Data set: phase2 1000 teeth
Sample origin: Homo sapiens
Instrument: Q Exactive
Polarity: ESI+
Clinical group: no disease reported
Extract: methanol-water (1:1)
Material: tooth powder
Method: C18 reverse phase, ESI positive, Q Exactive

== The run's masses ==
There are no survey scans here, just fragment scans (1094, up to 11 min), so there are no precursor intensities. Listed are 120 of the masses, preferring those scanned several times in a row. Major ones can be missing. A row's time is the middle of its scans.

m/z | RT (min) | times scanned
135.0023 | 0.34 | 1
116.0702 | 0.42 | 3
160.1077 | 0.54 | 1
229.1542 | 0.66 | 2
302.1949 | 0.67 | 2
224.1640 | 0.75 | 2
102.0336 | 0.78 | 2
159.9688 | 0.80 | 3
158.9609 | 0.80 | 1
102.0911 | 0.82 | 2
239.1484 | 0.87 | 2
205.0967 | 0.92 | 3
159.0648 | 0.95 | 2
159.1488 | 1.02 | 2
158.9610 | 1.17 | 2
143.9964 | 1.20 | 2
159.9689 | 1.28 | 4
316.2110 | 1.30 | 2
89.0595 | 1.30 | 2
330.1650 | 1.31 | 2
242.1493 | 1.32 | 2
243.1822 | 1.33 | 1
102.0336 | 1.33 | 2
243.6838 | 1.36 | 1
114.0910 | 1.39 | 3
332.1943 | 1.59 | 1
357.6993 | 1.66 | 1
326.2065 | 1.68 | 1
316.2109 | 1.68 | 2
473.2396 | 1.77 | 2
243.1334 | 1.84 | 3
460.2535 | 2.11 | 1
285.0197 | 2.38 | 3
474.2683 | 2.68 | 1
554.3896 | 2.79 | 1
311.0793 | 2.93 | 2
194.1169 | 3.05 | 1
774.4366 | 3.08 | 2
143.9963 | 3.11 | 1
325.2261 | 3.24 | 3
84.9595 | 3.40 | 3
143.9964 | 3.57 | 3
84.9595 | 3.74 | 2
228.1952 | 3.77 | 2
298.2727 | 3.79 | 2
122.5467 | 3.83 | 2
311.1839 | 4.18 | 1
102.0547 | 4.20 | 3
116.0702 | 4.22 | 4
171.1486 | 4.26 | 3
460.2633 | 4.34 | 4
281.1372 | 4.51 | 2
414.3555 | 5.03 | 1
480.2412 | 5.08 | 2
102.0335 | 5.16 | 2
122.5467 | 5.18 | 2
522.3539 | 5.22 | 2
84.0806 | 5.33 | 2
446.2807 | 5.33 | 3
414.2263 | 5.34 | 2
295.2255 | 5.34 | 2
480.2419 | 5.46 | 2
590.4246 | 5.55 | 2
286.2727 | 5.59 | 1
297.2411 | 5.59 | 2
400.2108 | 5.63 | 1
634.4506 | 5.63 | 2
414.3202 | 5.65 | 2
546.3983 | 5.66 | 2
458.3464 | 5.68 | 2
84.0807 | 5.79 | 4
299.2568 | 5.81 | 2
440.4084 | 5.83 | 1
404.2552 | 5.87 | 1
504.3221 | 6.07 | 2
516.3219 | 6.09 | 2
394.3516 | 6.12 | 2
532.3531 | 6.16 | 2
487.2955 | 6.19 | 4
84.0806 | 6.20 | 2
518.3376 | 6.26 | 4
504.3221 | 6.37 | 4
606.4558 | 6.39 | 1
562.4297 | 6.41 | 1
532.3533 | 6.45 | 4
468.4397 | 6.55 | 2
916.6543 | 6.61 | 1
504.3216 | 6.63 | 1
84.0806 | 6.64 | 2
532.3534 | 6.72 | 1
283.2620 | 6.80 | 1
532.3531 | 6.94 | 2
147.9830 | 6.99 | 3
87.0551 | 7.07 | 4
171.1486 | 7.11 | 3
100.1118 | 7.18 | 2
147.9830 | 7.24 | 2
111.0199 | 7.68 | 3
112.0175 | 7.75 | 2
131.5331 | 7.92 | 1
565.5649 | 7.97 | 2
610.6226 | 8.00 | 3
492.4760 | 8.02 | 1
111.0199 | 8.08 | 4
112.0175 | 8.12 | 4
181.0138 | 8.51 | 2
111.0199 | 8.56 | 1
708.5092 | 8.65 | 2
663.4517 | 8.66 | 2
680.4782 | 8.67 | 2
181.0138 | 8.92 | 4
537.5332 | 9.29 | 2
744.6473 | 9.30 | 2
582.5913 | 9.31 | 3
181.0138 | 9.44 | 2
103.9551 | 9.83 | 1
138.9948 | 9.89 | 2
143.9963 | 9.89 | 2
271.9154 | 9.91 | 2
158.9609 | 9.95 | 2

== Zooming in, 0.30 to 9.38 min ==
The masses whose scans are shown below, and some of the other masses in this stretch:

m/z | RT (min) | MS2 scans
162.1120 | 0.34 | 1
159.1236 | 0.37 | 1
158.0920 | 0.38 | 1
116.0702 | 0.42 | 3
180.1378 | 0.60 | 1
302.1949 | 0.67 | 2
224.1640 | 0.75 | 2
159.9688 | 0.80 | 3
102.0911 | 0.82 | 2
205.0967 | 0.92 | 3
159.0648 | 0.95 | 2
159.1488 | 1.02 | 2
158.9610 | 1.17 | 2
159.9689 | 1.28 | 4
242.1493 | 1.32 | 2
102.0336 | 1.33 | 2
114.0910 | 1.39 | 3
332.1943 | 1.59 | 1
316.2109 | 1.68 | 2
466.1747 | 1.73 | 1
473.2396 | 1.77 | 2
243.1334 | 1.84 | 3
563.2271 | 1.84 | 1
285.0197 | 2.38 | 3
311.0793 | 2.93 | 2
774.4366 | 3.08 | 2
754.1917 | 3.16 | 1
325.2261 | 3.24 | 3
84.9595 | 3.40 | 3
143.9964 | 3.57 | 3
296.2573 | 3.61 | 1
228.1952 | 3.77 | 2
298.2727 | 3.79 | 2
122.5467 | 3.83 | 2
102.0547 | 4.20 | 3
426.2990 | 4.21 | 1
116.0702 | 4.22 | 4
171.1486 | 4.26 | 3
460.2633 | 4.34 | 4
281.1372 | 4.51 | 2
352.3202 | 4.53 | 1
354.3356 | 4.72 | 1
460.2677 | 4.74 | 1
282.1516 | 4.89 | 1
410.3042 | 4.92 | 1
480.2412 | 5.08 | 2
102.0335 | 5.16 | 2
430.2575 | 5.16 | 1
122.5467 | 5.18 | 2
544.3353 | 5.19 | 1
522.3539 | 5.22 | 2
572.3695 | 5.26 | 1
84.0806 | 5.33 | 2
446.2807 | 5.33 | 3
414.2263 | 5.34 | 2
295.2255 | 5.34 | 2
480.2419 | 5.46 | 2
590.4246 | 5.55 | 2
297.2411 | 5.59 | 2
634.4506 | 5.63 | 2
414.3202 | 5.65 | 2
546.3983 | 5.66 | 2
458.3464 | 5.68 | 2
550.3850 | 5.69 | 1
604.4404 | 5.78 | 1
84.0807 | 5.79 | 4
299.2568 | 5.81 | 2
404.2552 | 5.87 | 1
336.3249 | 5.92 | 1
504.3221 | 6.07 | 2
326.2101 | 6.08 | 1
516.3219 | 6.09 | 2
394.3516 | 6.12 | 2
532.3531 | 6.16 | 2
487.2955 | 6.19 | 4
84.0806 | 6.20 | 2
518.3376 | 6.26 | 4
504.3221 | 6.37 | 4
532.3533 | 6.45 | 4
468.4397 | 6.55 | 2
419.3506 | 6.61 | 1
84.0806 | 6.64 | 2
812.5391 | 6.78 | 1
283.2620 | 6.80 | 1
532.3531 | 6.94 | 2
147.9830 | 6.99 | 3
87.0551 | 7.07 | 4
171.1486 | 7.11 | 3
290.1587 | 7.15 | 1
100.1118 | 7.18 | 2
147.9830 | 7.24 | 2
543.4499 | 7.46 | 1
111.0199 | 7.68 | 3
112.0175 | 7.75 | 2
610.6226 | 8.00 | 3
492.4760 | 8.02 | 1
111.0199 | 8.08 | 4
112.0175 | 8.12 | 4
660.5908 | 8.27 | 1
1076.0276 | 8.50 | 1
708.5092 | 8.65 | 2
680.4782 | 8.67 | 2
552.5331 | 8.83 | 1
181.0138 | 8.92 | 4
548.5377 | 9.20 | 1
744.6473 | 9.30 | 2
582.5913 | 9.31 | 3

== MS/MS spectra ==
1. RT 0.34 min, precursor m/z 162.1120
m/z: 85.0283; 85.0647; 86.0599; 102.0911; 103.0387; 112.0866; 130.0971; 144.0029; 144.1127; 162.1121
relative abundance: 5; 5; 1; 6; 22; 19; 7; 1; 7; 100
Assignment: Composition C7H16NO3+; not identified further. Estimated probability 0.99.
Assigned peaks: 85.0283 C4H5O2+; 85.0647 C5H9O+ loss of C2H7NO2; 86.0599 C4H8NO+ loss of C3H8O2; 102.0911 C5H12NO+ loss of C2H4O2; 103.0387 C4H7O3+ loss of C3H9N; 162.1121 C7H16NO3+ precursor

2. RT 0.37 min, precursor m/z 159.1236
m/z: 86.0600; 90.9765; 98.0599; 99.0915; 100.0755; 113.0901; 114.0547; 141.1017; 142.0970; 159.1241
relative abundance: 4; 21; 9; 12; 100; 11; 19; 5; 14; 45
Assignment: C6H15N4O+; most likely C6H14N4O as [M+H]+. No structure assigned. Estimated probability 0.94.
Assigned peaks: 86.0600 C4H8NO+ loss of C2H7N3; 98.0599 C5H8NO+ loss of CH7N3; 99.0915 C5H11N2+ loss of CH4N2O; 100.0755 C5H10NO+ loss of CH5N3; 142.0970 C6H12N3O+ loss of NH3; 159.1241 C6H15N4O+ precursor

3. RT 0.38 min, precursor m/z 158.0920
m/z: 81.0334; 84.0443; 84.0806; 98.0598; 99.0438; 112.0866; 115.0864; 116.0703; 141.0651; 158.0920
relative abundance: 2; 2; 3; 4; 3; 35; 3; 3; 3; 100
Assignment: C6H12N3O2+; most likely C6H11N3O2 as [M+H]+. No structure assigned. Estimated probability 0.89. Likely class: Carboxylic acids and derivatives.
Assigned peaks: 81.0334 C5H5O+ loss of CH7N3O; 84.0443 C4H6NO+ loss of C2H6N2O; 84.0806 C5H10N+ loss of CH2N2O2; 98.0598 C5H8NO+ loss of CH4N2O; 99.0438 C5H7O2+ loss of CH5N3; 112.0866 C5H10N3+ loss of CH2O2; 115.0864 C5H11N2O+ loss of HNCO; 116.0703 C5H10NO2+ loss of CH2N2; 141.0651 C6H9N2O2+ loss of NH3; 158.0920 C6H12N3O2+ precursor
Candidates for C6H11N3O2 [M+H]+, with the chance of each: 0.39 2-amino-5-(cyanoamino)pentanoic acid, N#CNCCCC(N)C(=O)O; 0.10 NC1=NCCCC(C(=O)O)N1; 0.51 none of these

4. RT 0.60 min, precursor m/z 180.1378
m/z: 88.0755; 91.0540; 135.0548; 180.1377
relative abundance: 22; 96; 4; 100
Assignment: Composition C11H18NO+; not identified further. Estimated probability 1.00.
Assigned peaks: 88.0755 C4H10NO+ loss of C7H8; 91.0540 C7H7+ loss of C4H11NO; 180.1377 C11H18NO+ precursor

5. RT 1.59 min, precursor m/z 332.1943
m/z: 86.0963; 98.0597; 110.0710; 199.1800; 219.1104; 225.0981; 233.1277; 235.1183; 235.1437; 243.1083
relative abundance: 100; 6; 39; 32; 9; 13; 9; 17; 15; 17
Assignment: Small ions: 110.0710 C5H8N3+, 98.0597 C5H8NO+, 86.0963 C5H12N+. Commonly read as 110.0710 (histidine immonium), 86.0963 (leucine or isoleucine immonium), though other structures fit.

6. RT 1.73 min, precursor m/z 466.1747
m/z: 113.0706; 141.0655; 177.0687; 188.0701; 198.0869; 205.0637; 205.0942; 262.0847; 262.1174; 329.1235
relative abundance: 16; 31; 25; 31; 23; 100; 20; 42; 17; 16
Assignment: C20H28N5O6S+; most likely C20H27N5O6S as [M+H]+. No structure assigned. Estimated probability 0.78.
Assigned peaks: 113.0706 C5H9N2O+; 141.0655 C6H9N2O2+; 188.0701 C11H10NO2+; 198.0869 C8H12N3O3+; 262.1174 C13H16N3O3+; 329.1235 C16H17N4O4+ loss of C4H11NO2S
Candidates for C20H27N5O6S [M+H]+, with the chance of each: 0.11 CS(=O)CCC(N)C(=O)NCC(=O)NCC(=O)NC(Cc1c[nH]c2ccccc12)C(=O)O (in silico); 0.89 none of these

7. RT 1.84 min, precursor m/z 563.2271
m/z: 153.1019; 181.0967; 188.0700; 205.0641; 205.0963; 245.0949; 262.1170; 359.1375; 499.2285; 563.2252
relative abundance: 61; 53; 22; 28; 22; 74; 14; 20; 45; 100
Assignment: C25H35N6O7S+; most likely C25H34N6O7S as [M+H]+. No structure assigned. Estimated probability 0.91.
Assigned peaks: 153.1019 C8H13N2O+; 181.0967 C9H13N2O2+; 188.0700 C11H10NO2+; 205.0963 C11H13N2O2+; 499.2285 C24H31N6O6+ loss of CH4OS; 563.2252 C25H35N6O7S+ precursor
Candidates for C25H34N6O7S [M+H]+, with the chance of each: 0.22 CS(=O)CCC(NC(=O)C1CCCN1)C(=O)NCC(=O)NCC(=O)NC(Cc1c[nH]c2ccccc12)C(=O)O (in silico); 0.78 none of these

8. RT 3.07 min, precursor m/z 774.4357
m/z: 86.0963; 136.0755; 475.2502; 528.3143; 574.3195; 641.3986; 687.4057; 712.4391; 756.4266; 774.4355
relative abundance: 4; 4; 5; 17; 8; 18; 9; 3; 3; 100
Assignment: Neutral losses: H2O to 756.4266. Small ions: 136.0755 C8H10NO+, 86.0963 C5H12N+. Commonly read as 136.0755 (tyrosine immonium), 86.0963 (leucine or isoleucine immonium), though other structures fit.

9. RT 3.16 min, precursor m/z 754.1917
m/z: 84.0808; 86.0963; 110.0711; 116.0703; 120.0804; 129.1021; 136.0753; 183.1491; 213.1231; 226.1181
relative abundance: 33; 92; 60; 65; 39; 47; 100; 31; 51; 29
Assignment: Small ions: 136.0753 C8H10NO+, 129.1021 C6H13N2O+, 120.0804 C8H10N+, 116.0703 C5H10NO2+, 110.0711 C5H8N3+, 86.0963 C5H12N+, 84.0808 C5H10N+. Commonly read as 136.0753 (tyrosine immonium), 120.0804 (phenylalanine immonium), 110.0711 (histidine immonium), though other structures fit.

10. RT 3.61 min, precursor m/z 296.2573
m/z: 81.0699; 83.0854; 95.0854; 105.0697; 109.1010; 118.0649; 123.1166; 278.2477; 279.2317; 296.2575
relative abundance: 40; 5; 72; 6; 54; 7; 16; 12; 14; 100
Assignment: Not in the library, but it fragments like FA 18:3 offset by +17.0265 = +H3N. That gives C18H34NO2+. Likely change: ammonia added, most simply the ammonium adduct of the same compound. The scaffold is a hypothesis.
Assigned peaks: 81.0699 C6H9+; 83.0854 C6H11+; 95.0854 C7H11+; 105.0697 C8H9+; 109.1010 C8H13+ loss of C10H21NO2; 123.1166 C9H15+ loss of C9H19NO2; 278.2477 C18H32NO+ loss of H2O; 279.2317 C18H31O2+ loss of NH3; 296.2575 C18H34NO2+ precursor

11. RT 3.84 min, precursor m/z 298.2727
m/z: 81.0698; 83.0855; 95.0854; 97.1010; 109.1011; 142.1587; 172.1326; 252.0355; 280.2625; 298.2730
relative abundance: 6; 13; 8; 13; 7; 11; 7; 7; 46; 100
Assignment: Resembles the [M+H]+ spectrum of FA 18:2 (m/z 281.2475); the precursor differs by +H3N. That gives C18H36NO2+. The link is tentative.
Assigned peaks: 81.0698 C6H9+; 83.0855 C6H11+; 95.0854 C7H11+; 97.1010 C7H13+; 109.1011 C8H13+ loss of C10H23NO2; 142.1587 C9H20N+ loss of C9H16O2; 280.2625 C18H34NO+ loss of H2O; 298.2730 C18H36NO2+ precursor

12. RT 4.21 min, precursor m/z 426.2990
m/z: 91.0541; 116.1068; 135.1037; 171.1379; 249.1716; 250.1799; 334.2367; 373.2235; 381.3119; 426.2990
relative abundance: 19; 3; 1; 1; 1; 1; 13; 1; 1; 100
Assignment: C27H40NO3+; most likely C27H40NO3 as [M]+. No structure assigned. Estimated probability 0.76. Likely class: Benzene and substituted derivatives.
Assigned peaks: 91.0541 C7H7+; 116.1068 C6H14NO+; 334.2367 C20H32NO3+ loss of C7H8; 426.2990 C27H40NO3+ precursor

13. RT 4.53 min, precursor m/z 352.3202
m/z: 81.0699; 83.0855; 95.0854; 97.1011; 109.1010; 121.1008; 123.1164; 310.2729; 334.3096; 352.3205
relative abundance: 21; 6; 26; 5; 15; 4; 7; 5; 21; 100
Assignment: Composition C22H42NO2+; not identified further. Estimated probability 1.00.
Assigned peaks: 81.0699 C6H9+; 83.0855 C6H11+; 95.0854 C7H11+; 97.1011 C7H13+; 109.1010 C8H13+; 121.1008 C9H13+; 123.1164 C9H15+; 310.2729 C19H36NO2+ loss of C3H6; 334.3096 C22H40NO+ loss of H2O; 352.3205 C22H42NO2+ precursor

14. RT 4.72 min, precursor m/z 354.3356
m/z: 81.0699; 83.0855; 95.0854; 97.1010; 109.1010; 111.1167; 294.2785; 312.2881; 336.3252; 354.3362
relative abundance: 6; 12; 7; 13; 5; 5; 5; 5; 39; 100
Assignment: Composition C22H44NO2+; not identified further. Estimated probability 0.98. Likely class: Fatty Acyls.
Assigned peaks: 81.0699 C6H9+; 83.0855 C6H11+; 95.0854 C7H11+; 97.1010 C7H13+; 109.1010 C8H13+; 111.1167 C8H15+; 294.2785 C19H36NO+ loss of C3H8O; 312.2881 C19H38NO2+ loss of C3H6; 336.3252 C22H42NO+ loss of H2O; 354.3362 C22H44NO2+ precursor

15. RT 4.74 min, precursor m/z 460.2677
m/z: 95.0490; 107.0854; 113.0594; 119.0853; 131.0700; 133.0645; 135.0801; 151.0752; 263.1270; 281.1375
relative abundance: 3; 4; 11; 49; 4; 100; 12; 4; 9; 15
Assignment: Ion formula probably C26H38NO6+. Estimated probability 0.84.
Assigned peaks: 107.0854 C8H11+; 113.0594 C6H9O2+; 119.0853 C9H11+; 133.0645 C9H9O+; 135.0801 C9H11O+; 151.0752 C9H11O2+; 263.1270 C15H19O4+ loss of C11H19NO2; 281.1375 C15H21O5+ loss of C11H17NO

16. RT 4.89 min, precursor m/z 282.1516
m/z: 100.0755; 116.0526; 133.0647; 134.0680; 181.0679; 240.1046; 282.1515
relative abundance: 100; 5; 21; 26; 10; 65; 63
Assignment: Candidate ion formulas, none certain: C15H24NO2S+, score 0.85. The first would be C15H23NO2S as [M+H]+. Assuming C15H24NO2S+: assigned product ions: 240.1046 C12H18NO2S+, 181.0679 C10H13OS+, 133.0647 C9H9O+, 116.0526 C5H10NS+, 100.0755 C5H10NO+. Neutral losses: C3H6 to 240.1046.

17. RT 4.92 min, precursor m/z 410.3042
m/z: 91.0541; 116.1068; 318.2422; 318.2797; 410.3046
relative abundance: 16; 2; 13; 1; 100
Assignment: Composition C27H40NO2+; not identified further. Estimated probability 1.00.
Assigned peaks: 91.0541 C7H7+; 116.1068 C6H14NO+; 318.2422 C20H32NO2+ loss of C7H8; 410.3046 C27H40NO2+ precursor

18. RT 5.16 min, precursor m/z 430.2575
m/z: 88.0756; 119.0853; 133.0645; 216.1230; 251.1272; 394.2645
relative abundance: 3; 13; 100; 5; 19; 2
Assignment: Ion formula probably C25H36NO5+. Estimated probability 0.66.
Assigned peaks: 119.0853 C9H11+; 133.0645 C9H9O+; 216.1230 C10H18NO4+; 251.1272 C14H19O4+ loss of C11H17NO

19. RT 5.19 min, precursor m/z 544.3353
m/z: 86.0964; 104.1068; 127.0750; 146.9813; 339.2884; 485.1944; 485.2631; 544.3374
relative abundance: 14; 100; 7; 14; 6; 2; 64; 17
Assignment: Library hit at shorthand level: LPC 18:1 | C26H52NO7P | [M+Na]+. (lysophosphatidylcholine).
Assigned peaks: 86.0964 C5H12N+; 104.1068 C5H14NO+; 146.9813 C2H5NaO4P+; 339.2884 C21H39O3+; 485.2631 C23H43NaO7P+ loss of C3H9N; 544.3374 C26H52NNaO7P+ precursor

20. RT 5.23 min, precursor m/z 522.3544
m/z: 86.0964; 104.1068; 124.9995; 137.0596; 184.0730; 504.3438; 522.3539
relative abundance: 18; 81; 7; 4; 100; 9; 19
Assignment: Appears at about the same time as scan 19, and the two masses fit one molecule, C26H52NO7P, as [M+Na]+ there and [M+H]+ here. Fragments are those of a lysophosphatidylcholine. Mass fits LPC 18:1, C26H52NO7P, as [M+H]+.
Assigned peaks: 86.0964 C5H12N+; 104.1068 C5H14NO+; 124.9995 C2H6O4P+; 184.0730 C5H15NO4P+; 504.3438 C26H51NO6P+ loss of H2O; 522.3539 C26H53NO7P+ precursor

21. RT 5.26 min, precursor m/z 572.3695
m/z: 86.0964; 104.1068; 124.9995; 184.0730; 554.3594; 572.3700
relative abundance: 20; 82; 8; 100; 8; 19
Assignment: lysophosphatidylcholine; LPC 22:4; C30H54NO7P; [M+H]+. The chain is known only by its carbons and double bonds.
Assigned peaks: 86.0964 C5H12N+; 104.1068 C5H14NO+; 124.9995 C2H6O4P+; 184.0730 C5H15NO4P+; 554.3594 C30H53NO6P+ loss of H2O; 572.3700 C30H55NO7P+ precursor

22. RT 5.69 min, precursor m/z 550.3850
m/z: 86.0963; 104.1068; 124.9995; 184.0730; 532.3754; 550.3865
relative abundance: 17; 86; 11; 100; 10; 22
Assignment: Fragments are those of a lysophosphatidylcholine. Mass fits LPC 20:1, C28H56NO7P, as [M+H]+. Double-bond position and branching are not determined.
Assigned peaks: 86.0963 C5H12N+; 104.1068 C5H14NO+; 124.9995 C2H6O4P+; 184.0730 C5H15NO4P+; 532.3754 C28H55NO6P+ loss of H2O; 550.3865 C28H57NO7P+ precursor

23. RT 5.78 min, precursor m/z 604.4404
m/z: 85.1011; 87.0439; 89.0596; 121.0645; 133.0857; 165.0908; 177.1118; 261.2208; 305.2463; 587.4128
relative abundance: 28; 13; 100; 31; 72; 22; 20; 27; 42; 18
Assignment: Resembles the [M+NH4]+ spectrum of Nonoxynol-9 (CCCCCCCCCc1ccc(OCCOCCOCCOCCOCCOCCOCCOCCOCCO)cc1, m/z 634.4525); the precursor differs by -CH2O. So [M+NH4]+ of C32H58O9. The formula is firmer than the structure.
Assigned peaks: 85.1011 C6H13+; 87.0439 C4H7O2+; 121.0645 C8H9O+; 165.0908 C10H13O2+; 261.2208 C18H29O+; 305.2463 C20H33O2+; 587.4128 C32H59O9+ loss of NH3

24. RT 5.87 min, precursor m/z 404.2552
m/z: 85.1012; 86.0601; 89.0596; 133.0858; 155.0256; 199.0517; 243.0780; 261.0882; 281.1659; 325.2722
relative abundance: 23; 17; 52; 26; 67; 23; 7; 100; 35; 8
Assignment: Composition C21H39ClNO4+; not identified further. Estimated probability 0.97.
Assigned peaks: 85.1012 C6H13+; 155.0256 C8H8ClO+; 199.0517 C10H12ClO2+; 261.0882 C12H18ClO4+ loss of C9H21N; 325.2722 C20H37O3+ loss of CH2ClNO

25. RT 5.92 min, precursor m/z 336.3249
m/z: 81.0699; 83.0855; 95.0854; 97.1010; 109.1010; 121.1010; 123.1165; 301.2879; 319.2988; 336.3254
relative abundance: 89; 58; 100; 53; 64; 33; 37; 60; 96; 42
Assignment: Composition C22H42NO+; not identified further. Estimated probability 0.99.
Assigned peaks: 81.0699 C6H9+; 83.0855 C6H11+; 95.0854 C7H11+; 97.1010 C7H13+; 109.1010 C8H13+; 121.1010 C9H13+; 123.1165 C9H15+; 301.2879 C22H37+ loss of H2O + NH3; 319.2988 C22H39O+ loss of NH3; 336.3254 C22H42NO+ precursor

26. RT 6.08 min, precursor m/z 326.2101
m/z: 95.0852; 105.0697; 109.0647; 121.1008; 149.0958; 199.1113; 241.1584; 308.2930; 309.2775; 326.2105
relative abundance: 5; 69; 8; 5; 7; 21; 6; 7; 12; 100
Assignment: Composition C21H28NO2+; not identified further. Estimated probability 1.00.
Assigned peaks: 95.0852 C7H11+; 105.0697 C8H9+; 109.0647 C7H9O+; 121.1008 C9H13+; 149.0958 C10H13O+ loss of C11H15NO; 199.1113 C14H15O+ loss of C7H13NO; 241.1584 C17H21O+ loss of C4H7NO; 326.2105 C21H28NO2+ precursor

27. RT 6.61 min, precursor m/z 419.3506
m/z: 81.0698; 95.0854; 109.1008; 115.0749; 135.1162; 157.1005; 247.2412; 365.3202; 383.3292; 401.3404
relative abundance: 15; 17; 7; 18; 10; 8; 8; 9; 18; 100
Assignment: C27H47O3+; most likely C27H46O3 as [M+H]+. No structure assigned. Estimated probability 0.93. Likely class: Steroids and steroid derivatives.
Assigned peaks: 81.0698 C6H9+; 95.0854 C7H11+; 109.1008 C8H13+; 115.0749 C6H11O2+; 135.1162 C10H15+; 157.1005 C12H13+; 247.2412 C18H31+ loss of C9H16O3; 365.3202 C27H41+ loss of 3 H2O; 383.3292 C27H43O+ loss of 2 H2O; 401.3404 C27H45O2+ loss of H2O

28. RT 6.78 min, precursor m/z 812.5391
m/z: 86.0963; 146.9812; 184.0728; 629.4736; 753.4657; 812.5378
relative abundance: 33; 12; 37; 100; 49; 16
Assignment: Neutral losses: C3H9N to 753.4657. Small ions: 86.0963 C5H12N+.

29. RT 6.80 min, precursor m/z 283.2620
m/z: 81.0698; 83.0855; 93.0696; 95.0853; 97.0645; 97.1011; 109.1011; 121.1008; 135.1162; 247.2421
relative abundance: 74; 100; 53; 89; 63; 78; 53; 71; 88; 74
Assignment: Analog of FA 18:1 ethyl ester; mass difference -28.0313, -C2H4. Formula C18H34O2, [M+H]+. Reads as C2H4 fewer (chain two carbons shorter). Treat the relationship as a lead only.
Assigned peaks: 81.0698 C6H9+; 83.0855 C6H11+; 93.0696 C7H9+; 95.0853 C7H11+ loss of C11H24O2; 97.0645 C6H9O+ loss of C12H26O; 97.1011 C7H13+ loss of C11H22O2; 109.1011 C8H13+ loss of C10H22O2; 121.1008 C9H13+; 135.1162 C10H15+; 247.2421 C18H31+ loss of 2 H2O

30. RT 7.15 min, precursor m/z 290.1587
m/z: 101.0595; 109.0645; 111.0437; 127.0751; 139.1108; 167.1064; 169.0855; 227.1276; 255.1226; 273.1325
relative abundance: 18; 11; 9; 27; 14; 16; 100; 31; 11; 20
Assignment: Composition C13H24NO6+; not identified further. Estimated probability 0.99.
Assigned peaks: 101.0595 C5H9O2+ loss of C8H15NO4; 109.0645 C7H9O+ loss of C6H15NO5; 111.0437 C6H7O2+ loss of C7H17NO4; 127.0751 C7H11O2+ loss of C6H13NO4; 139.1108 C9H15O+ loss of C4H9NO5; 167.1064 C10H15O2+ loss of C3H9NO4; 169.0855 C9H13O3+ loss of C4H11NO3; 227.1276 C12H19O4+ loss of CH5NO2; 255.1226 C13H19O5+ loss of H2O + NH3; 273.1325 C13H21O6+ loss of NH3

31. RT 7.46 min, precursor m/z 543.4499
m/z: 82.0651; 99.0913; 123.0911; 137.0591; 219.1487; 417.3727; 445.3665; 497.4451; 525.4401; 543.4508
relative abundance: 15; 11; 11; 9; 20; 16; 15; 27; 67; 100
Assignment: C34H59N2O3+ fits the precursor's mass; [M+H]+ of C34H58N2O3. Structure not assigned.
Assigned peaks: 82.0651 C5H8N+; 99.0913 C5H11N2+; 123.0911 C7H11N2+; 137.0591 C8H9O2+; 219.1487 C13H19N2O+; 417.3727 C28H49O2+ loss of C6H10N2O; 445.3665 C29H49O3+ loss of C5H10N2; 497.4451 C33H57N2O+ loss of CH2O2; 525.4401 C34H57N2O2+ loss of H2O; 543.4508 C34H59N2O3+ precursor

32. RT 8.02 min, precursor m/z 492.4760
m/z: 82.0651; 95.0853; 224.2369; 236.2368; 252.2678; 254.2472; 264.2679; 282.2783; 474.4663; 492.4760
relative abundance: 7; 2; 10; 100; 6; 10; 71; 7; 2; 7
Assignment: Cer 32:1;O2, C32H63NO3, [M+H-H2O]+; ceramide by its class-specific fragments. Sum composition; the individual chains are not resolved.
Assigned peaks: 82.0651 C5H8N+; 224.2369 C15H30N+; 236.2368 C16H30N+; 252.2678 C17H34N+; 254.2472 C16H32NO+; 264.2679 C18H34N+; 282.2783 C18H36NO+; 492.4760 C32H62NO2+ precursor

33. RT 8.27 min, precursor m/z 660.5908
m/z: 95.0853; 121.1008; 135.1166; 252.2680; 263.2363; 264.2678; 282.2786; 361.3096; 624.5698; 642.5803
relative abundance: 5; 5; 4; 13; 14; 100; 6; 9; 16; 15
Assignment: C42H78NO4+; most likely C42H77NO4 as [M+H]+. No structure assigned. Estimated probability 0.76.
Assigned peaks: 95.0853 C7H11+; 121.1008 C9H13+; 135.1166 C10H15+; 252.2680 C17H34N+; 263.2363 C18H31O+; 264.2678 C18H34N+; 282.2786 C18H36NO+; 361.3096 C24H41O2+; 624.5698 C42H74NO2+ loss of 2 H2O; 642.5803 C42H76NO3+ loss of H2O

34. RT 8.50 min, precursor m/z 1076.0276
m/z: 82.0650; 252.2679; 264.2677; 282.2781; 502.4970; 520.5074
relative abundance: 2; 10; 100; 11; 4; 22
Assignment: Composition C68H135N2O6+; not identified further. Estimated probability 1.00. Likely class: Sphingolipids.
Assigned peaks: 252.2679 C17H34N+; 264.2677 C18H34N+; 282.2781 C18H36NO+

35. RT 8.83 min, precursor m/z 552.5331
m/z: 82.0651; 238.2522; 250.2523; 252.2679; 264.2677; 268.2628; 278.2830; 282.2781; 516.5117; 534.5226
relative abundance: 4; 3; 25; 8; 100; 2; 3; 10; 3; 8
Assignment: Lipid: Cer 18:1;O2/17:0 (C35H69NO3, [M+H]+). Double-bond positions are not determined.
Assigned peaks: 82.0651 C5H8N+; 250.2523 C17H32N+; 252.2679 C17H34N+; 264.2677 C18H34N+; 282.2781 C18H36NO+; 534.5226 C35H68NO2+ loss of H2O

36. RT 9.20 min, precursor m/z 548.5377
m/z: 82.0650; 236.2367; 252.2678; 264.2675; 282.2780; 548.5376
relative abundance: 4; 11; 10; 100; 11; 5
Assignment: ceramide; Cer 18:1;O2/18:0; C36H71NO3; [M+H-H2O]+. Double-bond positions are not determined.
Assigned peaks: 82.0650 C5H8N+; 236.2367 C16H30N+; 252.2678 C17H34N+; 264.2675 C18H34N+; 282.2780 C18H36NO+; 548.5376 C36H70NO2+ precursor

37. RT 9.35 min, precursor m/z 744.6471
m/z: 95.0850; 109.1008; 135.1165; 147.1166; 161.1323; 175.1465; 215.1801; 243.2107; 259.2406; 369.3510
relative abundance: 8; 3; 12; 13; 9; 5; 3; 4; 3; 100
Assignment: Formula C47H82O5 ([M+NH4]+), rings plus double bonds: 7. No structure assigned.
Assigned peaks: 95.0850 C7H11+; 135.1165 C10H15+; 147.1166 C11H15+; 161.1323 C12H17+; 243.2107 C18H27+; 369.3510 C27H45+

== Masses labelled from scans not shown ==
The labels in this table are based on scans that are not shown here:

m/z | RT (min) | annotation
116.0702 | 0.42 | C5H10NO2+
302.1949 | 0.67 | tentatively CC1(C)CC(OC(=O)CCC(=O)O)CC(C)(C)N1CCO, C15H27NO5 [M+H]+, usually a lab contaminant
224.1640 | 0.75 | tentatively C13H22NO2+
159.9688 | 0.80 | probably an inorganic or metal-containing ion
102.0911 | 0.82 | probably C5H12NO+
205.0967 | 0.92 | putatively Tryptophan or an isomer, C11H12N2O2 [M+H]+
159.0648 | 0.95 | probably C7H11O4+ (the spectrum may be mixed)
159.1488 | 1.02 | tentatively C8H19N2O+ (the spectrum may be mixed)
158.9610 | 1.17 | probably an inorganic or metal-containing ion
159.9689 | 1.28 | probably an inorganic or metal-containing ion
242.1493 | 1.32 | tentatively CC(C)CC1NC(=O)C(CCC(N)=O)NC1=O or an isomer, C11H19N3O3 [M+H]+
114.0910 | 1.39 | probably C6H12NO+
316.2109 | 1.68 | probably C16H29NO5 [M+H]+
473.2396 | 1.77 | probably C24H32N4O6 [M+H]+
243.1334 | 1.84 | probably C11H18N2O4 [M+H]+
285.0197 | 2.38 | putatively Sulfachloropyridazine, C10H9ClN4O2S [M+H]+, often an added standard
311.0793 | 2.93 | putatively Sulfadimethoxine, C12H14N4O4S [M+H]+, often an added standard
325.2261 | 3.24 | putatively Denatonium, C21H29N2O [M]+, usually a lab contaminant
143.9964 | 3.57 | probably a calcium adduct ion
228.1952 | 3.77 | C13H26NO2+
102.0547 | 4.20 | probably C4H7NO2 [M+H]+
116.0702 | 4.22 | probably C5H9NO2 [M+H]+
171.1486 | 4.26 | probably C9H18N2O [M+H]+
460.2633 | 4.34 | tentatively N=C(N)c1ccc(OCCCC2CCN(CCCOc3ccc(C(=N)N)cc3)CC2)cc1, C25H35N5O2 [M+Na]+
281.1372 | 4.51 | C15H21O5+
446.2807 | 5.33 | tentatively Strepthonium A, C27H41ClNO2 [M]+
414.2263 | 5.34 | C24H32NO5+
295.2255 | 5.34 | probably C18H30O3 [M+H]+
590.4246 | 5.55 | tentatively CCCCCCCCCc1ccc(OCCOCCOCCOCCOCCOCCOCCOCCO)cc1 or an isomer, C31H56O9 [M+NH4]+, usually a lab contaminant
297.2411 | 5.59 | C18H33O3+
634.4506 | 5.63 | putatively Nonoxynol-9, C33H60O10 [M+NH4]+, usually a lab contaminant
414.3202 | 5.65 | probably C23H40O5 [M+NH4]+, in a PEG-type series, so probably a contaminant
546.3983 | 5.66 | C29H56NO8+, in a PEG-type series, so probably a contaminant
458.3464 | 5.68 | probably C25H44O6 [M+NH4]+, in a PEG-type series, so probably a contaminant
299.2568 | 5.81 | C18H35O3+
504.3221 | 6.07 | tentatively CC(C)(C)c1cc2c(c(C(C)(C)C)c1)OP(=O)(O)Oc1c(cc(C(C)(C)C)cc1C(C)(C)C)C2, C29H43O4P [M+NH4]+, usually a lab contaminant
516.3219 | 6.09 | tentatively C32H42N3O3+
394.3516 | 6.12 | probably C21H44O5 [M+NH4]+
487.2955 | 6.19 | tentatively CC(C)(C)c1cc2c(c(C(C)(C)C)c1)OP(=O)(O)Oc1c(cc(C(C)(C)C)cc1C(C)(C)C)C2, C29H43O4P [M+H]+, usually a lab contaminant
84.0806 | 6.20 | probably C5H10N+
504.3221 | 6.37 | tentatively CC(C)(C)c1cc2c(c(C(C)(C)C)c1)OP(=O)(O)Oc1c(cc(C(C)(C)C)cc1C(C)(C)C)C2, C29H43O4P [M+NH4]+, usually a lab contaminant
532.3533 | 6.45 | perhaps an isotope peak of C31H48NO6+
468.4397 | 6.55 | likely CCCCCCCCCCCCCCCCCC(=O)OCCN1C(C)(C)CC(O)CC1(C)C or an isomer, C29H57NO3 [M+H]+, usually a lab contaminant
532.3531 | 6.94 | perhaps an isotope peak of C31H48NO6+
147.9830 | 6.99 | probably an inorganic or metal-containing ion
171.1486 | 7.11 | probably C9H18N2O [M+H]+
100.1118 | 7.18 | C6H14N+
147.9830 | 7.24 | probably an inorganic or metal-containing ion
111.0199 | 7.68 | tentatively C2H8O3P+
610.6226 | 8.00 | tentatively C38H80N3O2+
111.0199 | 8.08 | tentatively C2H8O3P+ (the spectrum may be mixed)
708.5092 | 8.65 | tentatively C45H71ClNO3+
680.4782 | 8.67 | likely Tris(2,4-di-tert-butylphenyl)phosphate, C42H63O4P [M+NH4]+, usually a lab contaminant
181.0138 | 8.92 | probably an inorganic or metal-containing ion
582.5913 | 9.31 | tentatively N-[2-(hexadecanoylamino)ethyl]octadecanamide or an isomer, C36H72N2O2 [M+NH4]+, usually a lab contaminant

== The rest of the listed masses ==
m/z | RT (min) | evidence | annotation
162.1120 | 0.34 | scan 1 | C7H16NO3+
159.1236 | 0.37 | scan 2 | probably C6H14N4O [M+H]+
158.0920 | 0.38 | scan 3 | probably C6H11N3O2 [M+H]+
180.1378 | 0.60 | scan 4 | C11H18NO+
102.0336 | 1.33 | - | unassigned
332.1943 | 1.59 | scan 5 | unassigned
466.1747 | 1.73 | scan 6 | probably C20H27N5O6S [M+H]+
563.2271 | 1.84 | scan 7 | probably C25H34N6O7S [M+H]+
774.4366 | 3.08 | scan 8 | unassigned
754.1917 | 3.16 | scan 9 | unassigned
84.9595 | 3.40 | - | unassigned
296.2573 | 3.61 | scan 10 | C18H34NO2+
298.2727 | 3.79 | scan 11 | C18H36NO2+
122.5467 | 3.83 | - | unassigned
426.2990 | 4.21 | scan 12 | probably C27H40NO3 [M]+
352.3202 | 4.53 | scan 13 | C22H42NO2+
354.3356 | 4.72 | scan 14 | C22H44NO2+
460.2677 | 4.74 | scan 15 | tentatively C26H38NO6+
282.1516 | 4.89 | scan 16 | unassigned
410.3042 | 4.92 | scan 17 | C27H40NO2+
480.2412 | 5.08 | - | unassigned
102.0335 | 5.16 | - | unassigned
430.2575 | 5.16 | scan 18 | tentatively C25H36NO5+
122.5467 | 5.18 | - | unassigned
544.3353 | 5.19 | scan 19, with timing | probably [M+Na]+ of the molecule that gives 522.3539 (LPC 18:1)
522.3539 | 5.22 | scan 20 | LPC 18:1, C26H52NO7P [M+H]+
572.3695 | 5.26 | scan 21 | LPC 22:4, C30H54NO7P [M+H]+
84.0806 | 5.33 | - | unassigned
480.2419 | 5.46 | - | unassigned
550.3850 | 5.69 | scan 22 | LPC 20:1, C28H56NO7P [M+H]+
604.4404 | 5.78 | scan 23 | probably C32H58O9 [M+NH4]+
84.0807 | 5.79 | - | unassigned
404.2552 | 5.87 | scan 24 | C21H39ClNO4+
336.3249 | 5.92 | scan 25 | C22H42NO+
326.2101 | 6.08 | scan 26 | C21H28NO2+
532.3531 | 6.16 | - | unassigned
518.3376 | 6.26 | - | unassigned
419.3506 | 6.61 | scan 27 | probably C27H46O3 [M+H]+
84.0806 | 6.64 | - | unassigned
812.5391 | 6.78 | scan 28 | unassigned
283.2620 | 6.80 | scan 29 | probably C18H34O2 [M+H]+
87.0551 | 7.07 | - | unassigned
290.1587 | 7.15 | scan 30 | C13H24NO6+
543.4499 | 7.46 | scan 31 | probably C34H58N2O3 [M+H]+
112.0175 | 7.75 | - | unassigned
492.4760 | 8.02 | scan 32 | Cer 32:1;O2, C32H63NO3 [M+H-H2O]+
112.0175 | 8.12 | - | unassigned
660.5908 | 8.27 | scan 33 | probably C42H77NO4 [M+H]+
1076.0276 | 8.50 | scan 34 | C68H135N2O6+
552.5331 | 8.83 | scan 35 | Cer 18:1;O2/17:0, C35H69NO3 [M+H]+
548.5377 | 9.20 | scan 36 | Cer 18:1;O2/18:0, C36H71NO3 [M+H-H2O]+
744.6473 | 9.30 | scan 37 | probably C47H82O5 [M+NH4]+

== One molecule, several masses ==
- At 5.22 min, 2 masses probably come from one molecule, LPC 18:1 (C26H52NO7P): 522.3539 [M+H]+ and 544.3353 [M+Na]+.